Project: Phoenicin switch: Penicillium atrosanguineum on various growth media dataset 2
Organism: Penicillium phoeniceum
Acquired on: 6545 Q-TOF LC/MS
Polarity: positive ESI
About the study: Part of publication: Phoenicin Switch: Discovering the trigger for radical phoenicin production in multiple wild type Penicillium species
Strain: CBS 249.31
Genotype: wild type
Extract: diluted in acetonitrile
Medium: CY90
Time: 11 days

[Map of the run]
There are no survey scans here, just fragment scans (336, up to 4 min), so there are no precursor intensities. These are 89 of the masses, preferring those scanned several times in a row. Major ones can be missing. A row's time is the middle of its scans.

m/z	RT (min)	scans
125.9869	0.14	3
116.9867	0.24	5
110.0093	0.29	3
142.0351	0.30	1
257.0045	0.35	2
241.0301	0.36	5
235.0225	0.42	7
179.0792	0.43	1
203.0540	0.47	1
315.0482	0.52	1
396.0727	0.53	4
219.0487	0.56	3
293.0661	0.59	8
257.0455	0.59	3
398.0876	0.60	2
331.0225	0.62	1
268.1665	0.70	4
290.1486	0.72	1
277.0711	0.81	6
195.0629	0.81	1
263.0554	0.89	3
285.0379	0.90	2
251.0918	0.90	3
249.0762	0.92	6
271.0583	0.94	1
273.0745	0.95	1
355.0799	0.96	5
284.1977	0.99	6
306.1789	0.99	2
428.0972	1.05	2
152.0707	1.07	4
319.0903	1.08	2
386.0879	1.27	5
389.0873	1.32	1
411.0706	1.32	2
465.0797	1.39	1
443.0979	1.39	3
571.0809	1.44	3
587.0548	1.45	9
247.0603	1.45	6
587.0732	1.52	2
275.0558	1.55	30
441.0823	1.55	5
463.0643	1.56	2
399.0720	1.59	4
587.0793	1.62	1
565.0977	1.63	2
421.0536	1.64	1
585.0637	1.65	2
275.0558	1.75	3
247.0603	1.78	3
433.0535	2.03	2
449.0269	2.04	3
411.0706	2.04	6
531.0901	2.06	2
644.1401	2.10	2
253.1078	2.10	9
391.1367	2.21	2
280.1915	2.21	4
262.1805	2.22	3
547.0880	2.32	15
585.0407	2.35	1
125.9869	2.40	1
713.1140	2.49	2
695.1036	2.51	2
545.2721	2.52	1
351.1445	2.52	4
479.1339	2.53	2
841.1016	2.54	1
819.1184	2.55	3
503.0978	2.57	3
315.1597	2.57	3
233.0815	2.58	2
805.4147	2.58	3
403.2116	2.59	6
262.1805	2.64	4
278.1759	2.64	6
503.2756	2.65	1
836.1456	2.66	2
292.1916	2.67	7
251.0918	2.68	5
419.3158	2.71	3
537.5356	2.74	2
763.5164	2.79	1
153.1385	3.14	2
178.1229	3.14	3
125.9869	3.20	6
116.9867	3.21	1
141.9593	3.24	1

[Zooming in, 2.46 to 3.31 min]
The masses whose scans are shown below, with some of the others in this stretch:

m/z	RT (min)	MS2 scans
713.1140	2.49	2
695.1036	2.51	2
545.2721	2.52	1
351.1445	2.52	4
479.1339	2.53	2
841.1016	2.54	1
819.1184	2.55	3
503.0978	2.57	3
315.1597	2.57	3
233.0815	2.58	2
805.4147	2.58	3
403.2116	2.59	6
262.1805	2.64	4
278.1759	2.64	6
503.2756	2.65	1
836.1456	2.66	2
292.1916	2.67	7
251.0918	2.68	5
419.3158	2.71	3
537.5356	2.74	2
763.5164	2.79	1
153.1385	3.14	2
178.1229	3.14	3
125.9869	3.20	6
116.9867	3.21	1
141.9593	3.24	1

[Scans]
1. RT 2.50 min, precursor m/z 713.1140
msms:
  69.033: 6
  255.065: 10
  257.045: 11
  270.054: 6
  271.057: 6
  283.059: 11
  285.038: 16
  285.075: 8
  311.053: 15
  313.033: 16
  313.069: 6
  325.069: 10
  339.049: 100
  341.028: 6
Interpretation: Tentative composition C36H25O16+.
Annotated peaks: 341.028 C17H9O8+; 339.049 C18H11O7+; 325.069 C18H13O6+; 313.069 C17H13O6+; 313.033 C16H9O7+; 311.053 C17H11O6+; 285.075 C16H13O5+; 285.038 C15H9O6+; 283.059 C16H11O5+; 271.057 C15H11O5+; 257.045 C14H9O5+; 255.065 C15H11O4+; 69.033 C4H5O+

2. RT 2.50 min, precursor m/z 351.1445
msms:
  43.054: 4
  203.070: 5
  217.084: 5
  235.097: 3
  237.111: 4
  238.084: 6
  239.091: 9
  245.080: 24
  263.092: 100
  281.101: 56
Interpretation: Reads as metal adduct ion.

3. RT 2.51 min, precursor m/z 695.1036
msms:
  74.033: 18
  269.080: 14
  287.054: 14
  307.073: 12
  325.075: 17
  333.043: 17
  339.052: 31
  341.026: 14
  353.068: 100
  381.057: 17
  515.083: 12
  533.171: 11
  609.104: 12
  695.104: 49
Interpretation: Tentative composition C36H23O15+. Another ion of the same compound would help confirm this.

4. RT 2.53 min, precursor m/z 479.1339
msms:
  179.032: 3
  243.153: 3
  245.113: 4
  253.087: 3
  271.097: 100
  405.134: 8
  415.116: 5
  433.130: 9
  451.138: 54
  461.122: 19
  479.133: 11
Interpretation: Tentative composition C26H23O9+.
Annotated peaks: 479.133 precursor; 461.122 C26H21O8+ (H2O lost); 451.138 C25H23O8+ (CO lost); 433.130 C25H21O7+ (CH2O2 lost); 415.116 C25H19O6+ (CH2O2 + H2O lost); 405.134 C24H21O6+ (C2H2O3 lost); 271.097 C16H15O4+

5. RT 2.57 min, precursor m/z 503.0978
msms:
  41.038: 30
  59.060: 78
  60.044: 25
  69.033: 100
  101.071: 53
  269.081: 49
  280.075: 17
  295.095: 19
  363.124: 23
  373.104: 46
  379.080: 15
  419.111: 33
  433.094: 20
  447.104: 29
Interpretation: Low-mass fragments fit 101.071 C4H9N2O+, 60.044 C2H6NO+, 59.060 C2H7N2+, 41.038 C3H5+.

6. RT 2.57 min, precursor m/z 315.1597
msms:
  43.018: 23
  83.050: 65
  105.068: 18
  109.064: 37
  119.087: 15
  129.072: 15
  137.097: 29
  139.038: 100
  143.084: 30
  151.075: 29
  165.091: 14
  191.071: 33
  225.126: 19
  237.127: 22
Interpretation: Tentative composition C19H23O4+. This scan alone may not settle the call.
Annotated peaks: 237.127 C17H17O+ (C2H6O3 lost); 225.126 C16H17O+ (C3H6O3 lost); 191.071 C11H11O3+ (C8H12O lost); 165.091 C10H13O2+ (C9H10O2 lost); 151.075 C9H11O2+ (C10H12O2 lost); 143.084 C11H11+ (C8H12O4 lost); 139.038 C7H7O3+ (C12H16O lost); 137.097 C9H13O+ (C10H10O3 lost); 119.087 C9H11+ (C10H12O4 lost); 109.064 C7H9O+; 105.068 C8H9+; 83.050 C5H7O+; 43.018 C2H3O+

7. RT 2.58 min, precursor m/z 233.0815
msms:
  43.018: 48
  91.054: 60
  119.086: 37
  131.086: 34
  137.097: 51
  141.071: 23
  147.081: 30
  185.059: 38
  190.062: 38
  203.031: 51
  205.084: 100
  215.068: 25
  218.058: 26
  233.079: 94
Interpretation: The ion is C13H13O4+.
Annotated peaks: 233.079 precursor; 215.068 C13H11O3+ (H2O lost); 205.084 C12H13O3+ (CO lost); 185.059 C12H9O2+ (CH4O2 lost); 147.081 C10H11O+ (C3H2O3 lost); 141.071 C11H9+ (C2H4O4 lost); 131.086 C10H11+ (C3H2O4 lost); 119.086 C9H11+ (C4H2O4 lost); 91.054 C7H7+ (C6H6O4 lost); 43.018 C2H3O+ (C11H10O3 lost)

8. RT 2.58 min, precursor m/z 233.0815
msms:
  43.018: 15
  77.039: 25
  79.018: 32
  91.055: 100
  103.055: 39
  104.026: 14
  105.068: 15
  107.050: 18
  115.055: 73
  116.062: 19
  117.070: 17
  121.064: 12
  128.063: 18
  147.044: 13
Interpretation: C13H13O4+; most likely C13H12O4 as [M+H]+. No structure assigned.
Annotated peaks: 147.044 C9H7O2+ (C4H6O2 lost); 121.064 C8H9O+ (C5H4O3 lost); 117.070 C9H9+ (C4H4O4 lost); 115.055 C9H7+ (C4H6O4 lost); 107.050 C7H7O+ (C6H6O3 lost); 105.068 C8H9+ (C5H4O4 lost); 103.055 C8H7+ (C5H6O4 lost); 91.055 C7H7+ (C6H6O4 lost); 79.018 C5H3O+ (C8H10O3 lost); 77.039 C6H5+ (C7H8O4 lost); 43.018 C2H3O+ (C11H10O3 lost)

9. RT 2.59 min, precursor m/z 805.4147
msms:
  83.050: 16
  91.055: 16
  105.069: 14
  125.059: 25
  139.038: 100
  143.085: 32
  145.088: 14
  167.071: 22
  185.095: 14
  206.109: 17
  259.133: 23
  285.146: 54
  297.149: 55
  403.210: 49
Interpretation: [2M+H]+ of C23H30O6; probably Citreoviridin, COc1cc(=O)oc(C=CC=CC=CC(C)=CC2(C)OC(C)C(C)(O)C2O)c1C or a near isomer. Another ion of the same compound would help confirm this.
Annotated peaks: 403.210 C23H31O6+; 297.149 C19H21O3+; 285.146 C18H21O3+; 259.133 C16H19O3+; 185.095 C13H13O+; 167.071 C9H11O3+; 143.085 C11H11+; 139.038 C7H7O3+; 125.059 C7H9O2+; 105.069 C8H9+; 91.055 C7H7+; 83.050 C5H7O+

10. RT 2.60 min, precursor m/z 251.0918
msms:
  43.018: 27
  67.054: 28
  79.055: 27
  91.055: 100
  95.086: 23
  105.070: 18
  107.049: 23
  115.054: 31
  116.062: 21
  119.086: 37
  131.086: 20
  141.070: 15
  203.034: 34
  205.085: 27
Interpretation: Best structure, with high confidence: Citrinin, CC1=C2C(=COC(C)C2C)C(O)=C(C(=O)O)C1=O (C13H14O5, [M+H]+). Class: Benzopyrans.
Annotated peaks: 205.085 C12H13O3+ (CH2O2 lost); 203.034 C11H7O4+; 141.070 C11H9+ (C2H6O5 lost); 131.086 C10H11+ (C3H4O5 lost); 119.086 C9H11+ (C4H4O5 lost); 115.054 C9H7+ (C4H8O5 lost); 107.049 C7H7O+ (C6H8O4 lost); 105.070 C8H9+ (C5H6O5 lost); 95.086 C7H11+ (C6H4O5 lost); 91.055 C7H7+ (C6H8O5 lost); 79.055 C6H7+ (C7H8O5 lost); 67.054 C5H7+ (C8H8O5 lost); 43.018 C2H3O+
Possible structures for C13H14O5 [M+H]+ (probability): Citrinin, CC1=C2C(=COC(C)C2C)C(O)=C(C(=O)O)C1=O (0.98); not listed (0.02)

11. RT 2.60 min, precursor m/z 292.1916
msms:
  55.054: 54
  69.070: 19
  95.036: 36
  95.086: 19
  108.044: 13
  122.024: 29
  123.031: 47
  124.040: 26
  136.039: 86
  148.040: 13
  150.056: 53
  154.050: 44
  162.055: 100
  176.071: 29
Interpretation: C17H26NO3+; most likely C17H25NO3 as [M+H]+. No structure assigned.
Annotated peaks: 176.071 C10H10NO2+ (C7H16O lost); 162.055 C9H8NO2+ (C8H18O lost); 154.050 C7H8NO3+ (C10H18 lost); 150.056 C8H8NO2+ (C9H18O lost); 148.040 C8H6NO2+ (C9H20O lost); 136.039 C7H6NO2+ (C10H20O lost); 124.040 C6H6NO2+ (C11H20O lost); 122.024 C6H4NO2+ (C11H22O lost); 108.044 C6H6NO+ (C11H20O2 lost); 95.086 C7H11+ (C10H15NO3 lost); 69.070 C5H9+; 55.054 C4H7+
Possible structures for C17H25NO3 [M+H]+ (probability): Chromenopyridin A, COn1ccc2c(c1=O)C1C(C)CC(C)CC1(C)C(C)O2 (0.21); Fusaricide, CCC1Oc2ccn(O)c(=O)c2C2C(C)CC(C)CC12C (0.10); not listed (0.69)

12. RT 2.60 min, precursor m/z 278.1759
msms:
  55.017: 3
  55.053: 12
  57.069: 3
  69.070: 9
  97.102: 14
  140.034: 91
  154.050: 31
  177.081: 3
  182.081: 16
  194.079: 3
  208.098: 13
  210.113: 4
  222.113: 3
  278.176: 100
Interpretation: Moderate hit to 2-hydroxy-6,6a,8,10-tetramethyl-6,7,8,9,10,10a-hexahydroisochromeno[4,3-c]pyridin-1-one, C1(C)CC(C)CC2(C)C(C)Oc3ccn(O)c(=O)c3C12; C16H23NO3 as [M+H]+. The formula is firmer than the structure. Compound class: Benzopyrans.
Annotated peaks: 278.176 precursor; 222.113 C12H16NO3+ (C4H8 lost); 208.098 C11H14NO3+ (C5H10 lost); 194.079 C10H12NO3+ (C6H12 lost); 182.081 C9H12NO3+ (C7H12 lost); 154.050 C7H8NO3+ (C9H16 lost); 140.034 C6H6NO3+ (C10H18 lost)

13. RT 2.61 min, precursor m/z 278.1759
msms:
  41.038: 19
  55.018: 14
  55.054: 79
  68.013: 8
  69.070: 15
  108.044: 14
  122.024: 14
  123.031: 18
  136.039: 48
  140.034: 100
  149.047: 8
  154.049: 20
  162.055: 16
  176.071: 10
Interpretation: Tentative composition C16H24NO3+.
Annotated peaks: 176.071 C10H10NO2+ (C6H14O lost); 162.055 C9H8NO2+ (C7H16O lost); 154.049 C7H8NO3+ (C9H16 lost); 140.034 C6H6NO3+ (C10H18 lost); 136.039 C7H6NO2+ (C9H18O lost); 122.024 C6H4NO2+ (C10H20O lost); 108.044 C6H6NO+ (C10H18O2 lost); 69.070 C5H9+; 68.013 C3H2NO+; 55.054 C4H7+; 55.018 C3H3O+; 41.038 C3H5+
Possible structures for C16H23NO3 [M+H]+ (probability): Cordypyridone B, C=CC1(C)CC(C)CC(C)C1c1c(O)ccn(O)c1=O (0.10); CC1CC(C)C2c3c(ccn(O)c3=O)OC(C)C2(C)C1 (0.10); Hypocrellutin A, CC1CC(C)C2c3c(ccn(O)c3=O)OC(C)(C1)C2C (0.04); C=CCC1CC(C)CC(C)C1c1c(O)ccn(O)c1=O (0.03); not listed (0.73)

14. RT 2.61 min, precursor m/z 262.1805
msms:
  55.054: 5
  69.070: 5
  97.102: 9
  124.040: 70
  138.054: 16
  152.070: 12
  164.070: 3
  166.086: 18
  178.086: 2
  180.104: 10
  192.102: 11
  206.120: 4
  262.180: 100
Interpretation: C16H24NO2+; most likely C16H23NO2 as [M+H]+. No structure assigned.
Annotated peaks: 262.180 precursor; 192.102 C11H14NO2+ (C5H10 lost); 166.086 C9H12NO2+ (C7H12 lost); 164.070 C9H10NO2+ (C7H14 lost); 152.070 C8H10NO2+ (C8H14 lost); 138.054 C7H8NO2+ (C9H16 lost); 124.040 C6H6NO2+ (C10H18 lost); 97.102 C7H13+ (C9H11NO2 lost); 69.070 C5H9+ (C11H15NO2 lost); 55.054 C4H7+
Possible structures for C16H23NO2 [M+H]+ (probability): C=CC1(C)CC(C)CC(C)C1c1c(O)cc[nH]c1=O (0.26); deoxy-PF1140, CC1CC(C)C2c3c(ccnc3O)OC(C)C2(C)C1 (0.22); Hypocrellutin B, CC1CC(C)C2c3c(cc[nH]c3=O)OC(C)(C1)C2C (0.05); CC=C(C)CC(C)CC(C)=Cc1c(O)cc[nH]c1=O (0.05); not listed (0.42)

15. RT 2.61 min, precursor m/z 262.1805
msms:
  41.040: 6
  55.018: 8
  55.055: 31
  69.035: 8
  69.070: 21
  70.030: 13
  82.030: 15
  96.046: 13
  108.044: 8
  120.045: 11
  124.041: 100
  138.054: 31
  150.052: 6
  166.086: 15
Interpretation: C16H24NO2+; most likely C16H23NO2 as [M+H]+. No structure assigned.
Annotated peaks: 166.086 C9H12NO2+ (C7H12 lost); 138.054 C7H8NO2+ (C9H16 lost); 124.041 C6H6NO2+ (C10H18 lost); 120.045 C7H6NO+ (C9H18O lost); 108.044 C6H6NO+ (C10H18O lost); 96.046 C5H6NO+ (C11H18O lost); 82.030 C4H4NO+ (C12H20O lost); 70.030 C3H4NO+ (C13H20O lost); 69.070 C5H9+ (C11H15NO2 lost); 69.035 C4H5O+ (C12H19NO lost); 55.055 C4H7+; 55.018 C3H3O+; 41.040 C3H5+
Possible structures for C16H23NO2 [M+H]+ (probability): C=CC1(C)CC(C)CC(C)C1c1c(O)cc[nH]c1=O (0.24); deoxy-PF1140, CC1CC(C)C2c3c(ccnc3O)OC(C)C2(C)C1 (0.22); Hypocrellutin B, CC1CC(C)C2c3c(cc[nH]c3=O)OC(C)(C1)C2C (0.05); CC=C(C)CC(C)CC(C)=Cc1c(O)cc[nH]c1=O (0.05); not listed (0.44)

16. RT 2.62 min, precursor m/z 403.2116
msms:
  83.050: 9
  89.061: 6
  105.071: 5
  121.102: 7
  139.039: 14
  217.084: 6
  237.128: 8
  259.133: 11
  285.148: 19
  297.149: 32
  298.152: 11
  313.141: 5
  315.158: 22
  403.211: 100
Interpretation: Appears at about the same time as scan 9, and together they fit one molecule, C23H30O6, as [2M+H]+ there and [M+H]+ here. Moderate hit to Citreoviridin, COc1cc(=O)oc(C=CC=CC=CC(C)=CC2(C)OC(C)C(C)(O)C2O)c1C; C23H30O6 as [M+H]+. The formula is firmer than the structure. Alternative with the same formula: Citreoviridin 1b (COc1cc(C=CC=CC=CC(C)=CC2(C)OC(C)C(C)(O)C2O)oc(=O)c1C). (Organoheterocyclic compounds > Pyrans).
Annotated peaks: 403.211 precursor; 315.158 C19H23O4+ (C4H8O2 lost); 297.149 C19H21O3+ (C4H10O3 lost); 285.148 C18H21O3+ (C5H10O3 lost); 259.133 C16H19O3+ (C7H12O3 lost); 139.039 C7H7O3+

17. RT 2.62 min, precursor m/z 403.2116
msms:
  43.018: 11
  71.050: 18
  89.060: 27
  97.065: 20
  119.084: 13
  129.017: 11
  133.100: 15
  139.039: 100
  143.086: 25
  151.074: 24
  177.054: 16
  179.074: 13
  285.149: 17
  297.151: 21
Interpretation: Elutes with scan 9, and the two masses fit one molecule, C23H30O6, as [2M+H]+ there and [M+H]+ here. So this ion is probably C23H31O6+.
Annotated peaks: 285.149 C18H21O3+ (C5H10O3 lost); 177.054 C10H9O3+; 151.074 C9H11O2+; 143.086 C11H11+; 139.039 C7H7O3+; 133.100 C10H13+; 129.017 C5H5O4+; 119.084 C9H11+; 97.065 C6H9O+; 71.050 C4H7O+; 43.018 C2H3O+

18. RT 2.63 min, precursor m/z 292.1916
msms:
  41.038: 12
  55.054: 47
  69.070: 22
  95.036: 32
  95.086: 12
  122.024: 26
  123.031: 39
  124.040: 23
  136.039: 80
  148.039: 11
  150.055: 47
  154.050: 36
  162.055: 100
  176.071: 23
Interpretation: C17H26NO3+; most likely C17H25NO3 as [M+H]+. No structure assigned.
Annotated peaks: 176.071 C10H10NO2+ (C7H16O lost); 162.055 C9H8NO2+ (C8H18O lost); 154.050 C7H8NO3+ (C10H18 lost); 150.055 C8H8NO2+ (C9H18O lost); 148.039 C8H6NO2+ (C9H20O lost); 136.039 C7H6NO2+ (C10H20O lost); 124.040 C6H6NO2+ (C11H20O lost); 122.024 C6H4NO2+ (C11H22O lost); 95.086 C7H11+ (C10H15NO3 lost); 69.070 C5H9+; 55.054 C4H7+; 41.038 C3H5+
Possible structures for C17H25NO3 [M+H]+ (probability): Chromenopyridin A, COn1ccc2c(c1=O)C1C(C)CC(C)CC1(C)C(C)O2 (0.21); Fusaricide, CCC1Oc2ccn(O)c(=O)c2C2C(C)CC(C)CC12C (0.10); not listed (0.69)

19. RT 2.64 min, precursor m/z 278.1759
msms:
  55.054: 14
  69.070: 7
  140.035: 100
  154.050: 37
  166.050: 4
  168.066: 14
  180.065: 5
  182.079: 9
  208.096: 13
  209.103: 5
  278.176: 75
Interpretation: C16H23NO3, [M+H]+: 2-hydroxy-6,6a,8,10-tetramethyl-6,7,8,9,10,10a-hexahydroisochromeno[4,3-c]pyridin-1-one or an isomer (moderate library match). CC1CC(C)C2c3c(ccn(O)c3=O)OC(C)C2(C)C1. (Organoheterocyclic compounds / Benzopyrans).
Annotated peaks: 278.176 precursor; 208.096 C11H14NO3+ (C5H10 lost); 182.079 C9H12NO3+ (C7H12 lost); 180.065 C9H10NO3+ (C7H14 lost); 168.066 C8H10NO3+ (C8H14 lost); 166.050 C8H8NO3+ (C8H16 lost); 154.050 C7H8NO3+ (C9H16 lost); 140.035 C6H6NO3+ (C10H18 lost)

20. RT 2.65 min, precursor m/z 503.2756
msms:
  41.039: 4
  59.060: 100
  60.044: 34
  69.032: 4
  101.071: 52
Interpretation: Low-mass fragments fit 101.071 C4H9N2O+, 60.044 C2H6NO+, 59.060 C2H7N2+.

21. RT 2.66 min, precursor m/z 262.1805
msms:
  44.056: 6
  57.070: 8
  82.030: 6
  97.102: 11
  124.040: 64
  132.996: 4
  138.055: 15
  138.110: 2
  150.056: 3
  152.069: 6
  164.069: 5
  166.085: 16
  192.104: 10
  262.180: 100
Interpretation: C16H24NO2+; most likely C16H23NO2 as [M+H]+. No structure assigned.
Annotated peaks: 262.180 precursor; 166.085 C9H12NO2+ (C7H12 lost); 164.069 C9H10NO2+ (C7H14 lost); 152.069 C8H10NO2+ (C8H14 lost); 150.056 C8H8NO2+ (C8H16 lost); 138.055 C7H8NO2+ (C9H16 lost); 124.040 C6H6NO2+ (C10H18 lost); 97.102 C7H13+ (C9H11NO2 lost); 82.030 C4H4NO+ (C12H20O lost); 57.070 C4H9+
Possible structures for C16H23NO2 [M+H]+ (probability): C=CC1(C)CC(C)CC(C)C1c1c(O)cc[nH]c1=O (0.26); deoxy-PF1140, CC1CC(C)C2c3c(ccnc3O)OC(C)C2(C)C1 (0.22); Hypocrellutin B, CC1CC(C)C2c3c(cc[nH]c3=O)OC(C)(C1)C2C (0.05); CC=C(C)CC(C)CC(C)=Cc1c(O)cc[nH]c1=O (0.05); not listed (0.42)

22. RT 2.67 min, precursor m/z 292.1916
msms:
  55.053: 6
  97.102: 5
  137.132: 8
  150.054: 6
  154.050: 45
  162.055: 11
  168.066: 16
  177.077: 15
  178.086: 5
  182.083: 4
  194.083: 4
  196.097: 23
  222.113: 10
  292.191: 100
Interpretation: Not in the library, but it fragments like 2-hydroxy-6,6a,8,10-tetramethyl-6,7,8,9,10,10a-hexahydroisochromeno[4,3-c]pyridin-1-one (CC1CC(C)C2c3c(ccn(O)c3=O)OC(C)C2(C)C1) offset by +14.0157 = +CH2. Ion C17H26NO3+, neutral C17H25NO3. The formula is firmer than the structure.
Annotated peaks: 292.191 precursor; 222.113 C12H16NO3+ (C5H10 lost); 196.097 C10H14NO3+ (C7H12 lost); 182.083 C9H12NO3+ (C8H14 lost); 168.066 C8H10NO3+ (C9H16 lost); 162.055 C9H8NO2+ (C8H18O lost); 154.050 C7H8NO3+ (C10H18 lost); 150.054 C8H8NO2+ (C9H18O lost)

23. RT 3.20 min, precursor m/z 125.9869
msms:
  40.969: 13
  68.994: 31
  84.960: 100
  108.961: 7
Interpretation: Reads as inorganic or metal-containing ion. This scan alone may not settle the call.

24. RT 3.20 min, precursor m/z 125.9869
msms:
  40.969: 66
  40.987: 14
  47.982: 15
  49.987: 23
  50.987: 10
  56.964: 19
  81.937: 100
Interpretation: Reads as inorganic or metal-containing ion.

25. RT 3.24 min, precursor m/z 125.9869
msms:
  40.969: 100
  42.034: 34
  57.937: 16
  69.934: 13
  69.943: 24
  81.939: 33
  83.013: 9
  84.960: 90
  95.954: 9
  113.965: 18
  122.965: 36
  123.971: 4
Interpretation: Reads as inorganic or metal-containing ion. This scan alone may not settle the call.

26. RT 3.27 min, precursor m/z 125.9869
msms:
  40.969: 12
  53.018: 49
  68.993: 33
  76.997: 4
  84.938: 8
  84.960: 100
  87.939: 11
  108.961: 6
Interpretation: Reads as inorganic or metal-containing ion. This scan alone may not settle the call.

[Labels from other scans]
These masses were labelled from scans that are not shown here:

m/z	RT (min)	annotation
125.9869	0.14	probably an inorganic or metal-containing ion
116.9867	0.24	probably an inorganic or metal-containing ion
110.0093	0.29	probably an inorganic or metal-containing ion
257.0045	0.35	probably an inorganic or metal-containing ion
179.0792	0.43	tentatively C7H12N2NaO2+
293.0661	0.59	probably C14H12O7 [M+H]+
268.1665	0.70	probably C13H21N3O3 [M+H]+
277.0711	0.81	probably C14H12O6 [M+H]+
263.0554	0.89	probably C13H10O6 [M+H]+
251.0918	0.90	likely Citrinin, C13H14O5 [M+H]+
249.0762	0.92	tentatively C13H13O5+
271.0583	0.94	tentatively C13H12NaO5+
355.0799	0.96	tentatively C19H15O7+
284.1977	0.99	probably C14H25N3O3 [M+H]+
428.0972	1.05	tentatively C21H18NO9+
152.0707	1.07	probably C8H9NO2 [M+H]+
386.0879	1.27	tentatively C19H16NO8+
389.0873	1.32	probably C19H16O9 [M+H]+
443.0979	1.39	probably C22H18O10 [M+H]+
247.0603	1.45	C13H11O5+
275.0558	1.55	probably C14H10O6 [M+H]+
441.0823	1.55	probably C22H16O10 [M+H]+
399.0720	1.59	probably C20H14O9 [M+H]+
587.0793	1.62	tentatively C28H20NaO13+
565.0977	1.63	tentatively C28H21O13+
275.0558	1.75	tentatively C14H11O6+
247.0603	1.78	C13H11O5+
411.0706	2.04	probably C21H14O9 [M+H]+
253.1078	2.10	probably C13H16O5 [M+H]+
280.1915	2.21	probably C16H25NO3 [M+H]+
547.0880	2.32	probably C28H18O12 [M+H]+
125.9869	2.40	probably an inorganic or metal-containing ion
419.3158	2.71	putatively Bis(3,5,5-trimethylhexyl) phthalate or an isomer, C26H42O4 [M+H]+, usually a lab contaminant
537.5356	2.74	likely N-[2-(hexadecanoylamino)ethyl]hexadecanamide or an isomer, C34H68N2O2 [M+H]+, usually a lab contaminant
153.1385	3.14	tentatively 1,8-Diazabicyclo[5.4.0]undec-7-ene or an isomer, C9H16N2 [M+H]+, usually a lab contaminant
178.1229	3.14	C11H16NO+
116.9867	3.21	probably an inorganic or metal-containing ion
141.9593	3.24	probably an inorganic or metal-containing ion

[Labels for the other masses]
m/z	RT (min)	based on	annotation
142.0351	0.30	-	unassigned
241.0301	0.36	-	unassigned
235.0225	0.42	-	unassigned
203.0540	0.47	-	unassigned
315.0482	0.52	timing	probably [M+Na]+ of the molecule that gives 293.0661 (C14H12O7)
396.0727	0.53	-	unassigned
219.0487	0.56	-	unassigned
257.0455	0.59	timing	probably [M+H-2H2O]+ of the molecule that gives 293.0661 (C14H12O7)
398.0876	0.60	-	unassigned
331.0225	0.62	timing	probably [M+K]+ of the molecule that gives 293.0661 (C14H12O7)
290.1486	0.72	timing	probably [M+Na]+ of the molecule that gives 268.1665 (C13H21N3O3)
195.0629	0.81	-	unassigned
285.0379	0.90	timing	probably [M+Na]+ of the molecule that gives 263.0554 (C13H10O6)
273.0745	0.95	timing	probably [M+Na]+ of the molecule that gives 251.0918 (likely Citrinin)
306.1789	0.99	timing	probably [M+Na]+ of the molecule that gives 284.1977 (C14H25N3O3)
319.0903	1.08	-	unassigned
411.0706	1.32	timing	probably [M+Na]+ of the molecule that gives 389.0873 (C19H16O9)
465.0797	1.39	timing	probably [M+Na]+ of the molecule that gives 443.0979 (C22H18O10)
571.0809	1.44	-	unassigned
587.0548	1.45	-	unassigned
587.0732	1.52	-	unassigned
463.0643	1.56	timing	probably [M+Na]+ of the molecule that gives 441.0823 (C22H16O10)
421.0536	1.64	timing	probably [M+Na]+ of the molecule that gives 399.0720 (C20H14O9)
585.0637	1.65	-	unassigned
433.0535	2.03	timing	probably [M+Na]+ of the molecule that gives 411.0706 (C21H14O9)
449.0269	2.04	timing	probably [M+K]+ of the molecule that gives 411.0706 (C21H14O9)
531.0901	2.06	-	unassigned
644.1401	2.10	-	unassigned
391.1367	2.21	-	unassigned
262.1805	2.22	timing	probably [M+H-H2O]+ of the molecule that gives 280.1915 (C16H25NO3)
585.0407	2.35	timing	probably [M+K]+ of the molecule that gives 547.0880 (C28H18O12)
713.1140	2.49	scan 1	tentatively C36H25O16+
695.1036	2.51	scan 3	tentatively C36H23O15+
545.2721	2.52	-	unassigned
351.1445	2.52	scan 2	probably a metal adduct ion
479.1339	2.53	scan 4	tentatively C26H23O9+
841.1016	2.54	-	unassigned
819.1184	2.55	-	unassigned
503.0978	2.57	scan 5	unassigned
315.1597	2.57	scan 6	tentatively C19H23O4+
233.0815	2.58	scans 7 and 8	probably C13H12O4 [M+H]+
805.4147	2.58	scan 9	likely Citreoviridin or an isomer, C23H30O6 [2M+H]+
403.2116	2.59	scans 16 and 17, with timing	probably [M+H]+ of the molecule that gives 805.4147 (likely Citreoviridin or an isomer)
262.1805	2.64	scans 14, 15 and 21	probably C16H23NO2 [M+H]+
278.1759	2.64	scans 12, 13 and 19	tentatively 2-hydroxy-6,6a,8,10-tetramethyl-6,7,8,9,10,10a-hexahydroisochromeno[4,3-c]pyridin-1-one or an isomer, C16H23NO3 [M+H]+
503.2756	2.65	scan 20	unassigned
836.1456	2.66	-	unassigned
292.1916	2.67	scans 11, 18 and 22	probably C17H25NO3 [M+H]+
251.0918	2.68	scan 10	Citrinin, C13H14O5 [M+H]+
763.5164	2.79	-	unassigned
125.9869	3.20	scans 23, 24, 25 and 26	probably an inorganic or metal-containing ion

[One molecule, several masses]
- At 0.59 min, 4 masses probably come from one molecule, C14H12O7: 293.0661 [M+H]+, 315.0482 [M+Na]+, 331.0225 [M+K]+ and 257.0455 [M+H-2H2O]+.
- At 0.70 min, 2 masses probably come from one molecule, C13H21N3O3: 268.1665 [M+H]+ and 290.1486 [M+Na]+.
- At 0.89 min, 2 masses probably come from one molecule, C13H10O6: 263.0554 [M+H]+ and 285.0379 [M+Na]+.
- At 0.90 min, 2 masses probably come from one molecule, likely Citrinin (C13H14O5): 251.0918 [M+H]+ and 273.0745 [M+Na]+.
- At 0.99 min, 2 masses probably come from one molecule, C14H25N3O3: 284.1977 [M+H]+ and 306.1789 [M+Na]+.
- At 1.32 min, 2 masses probably come from one molecule, C19H16O9: 389.0873 [M+H]+ and 411.0706 [M+Na]+.
- At 1.39 min, 2 masses probably come from one molecule, C22H18O10: 443.0979 [M+H]+ and 465.0797 [M+Na]+.
- At 1.55 min, 2 masses probably come from one molecule, C22H16O10: 441.0823 [M+H]+ and 463.0643 [M+Na]+.
- At 1.59 min, 2 masses probably come from one molecule, C20H14O9: 399.0720 [M+H]+ and 421.0536 [M+Na]+.
- At 2.04 min, 3 masses probably come from one molecule, C21H14O9: 411.0706 [M+H]+, 433.0535 [M+Na]+ and 449.0269 [M+K]+.
- At 2.21 min, 2 masses probably come from one molecule, C16H25NO3: 280.1915 [M+H]+ and 262.1805 [M+H-H2O]+.
- At 2.32 min, 2 masses probably come from one molecule, C28H18O12: 547.0880 [M+H]+ and 585.0407 [M+K]+.
- At 2.58 min, 2 masses probably come from one molecule, likely Citreoviridin or an isomer (C23H30O6): 805.4147 [2M+H]+ and 403.2116 [M+H]+.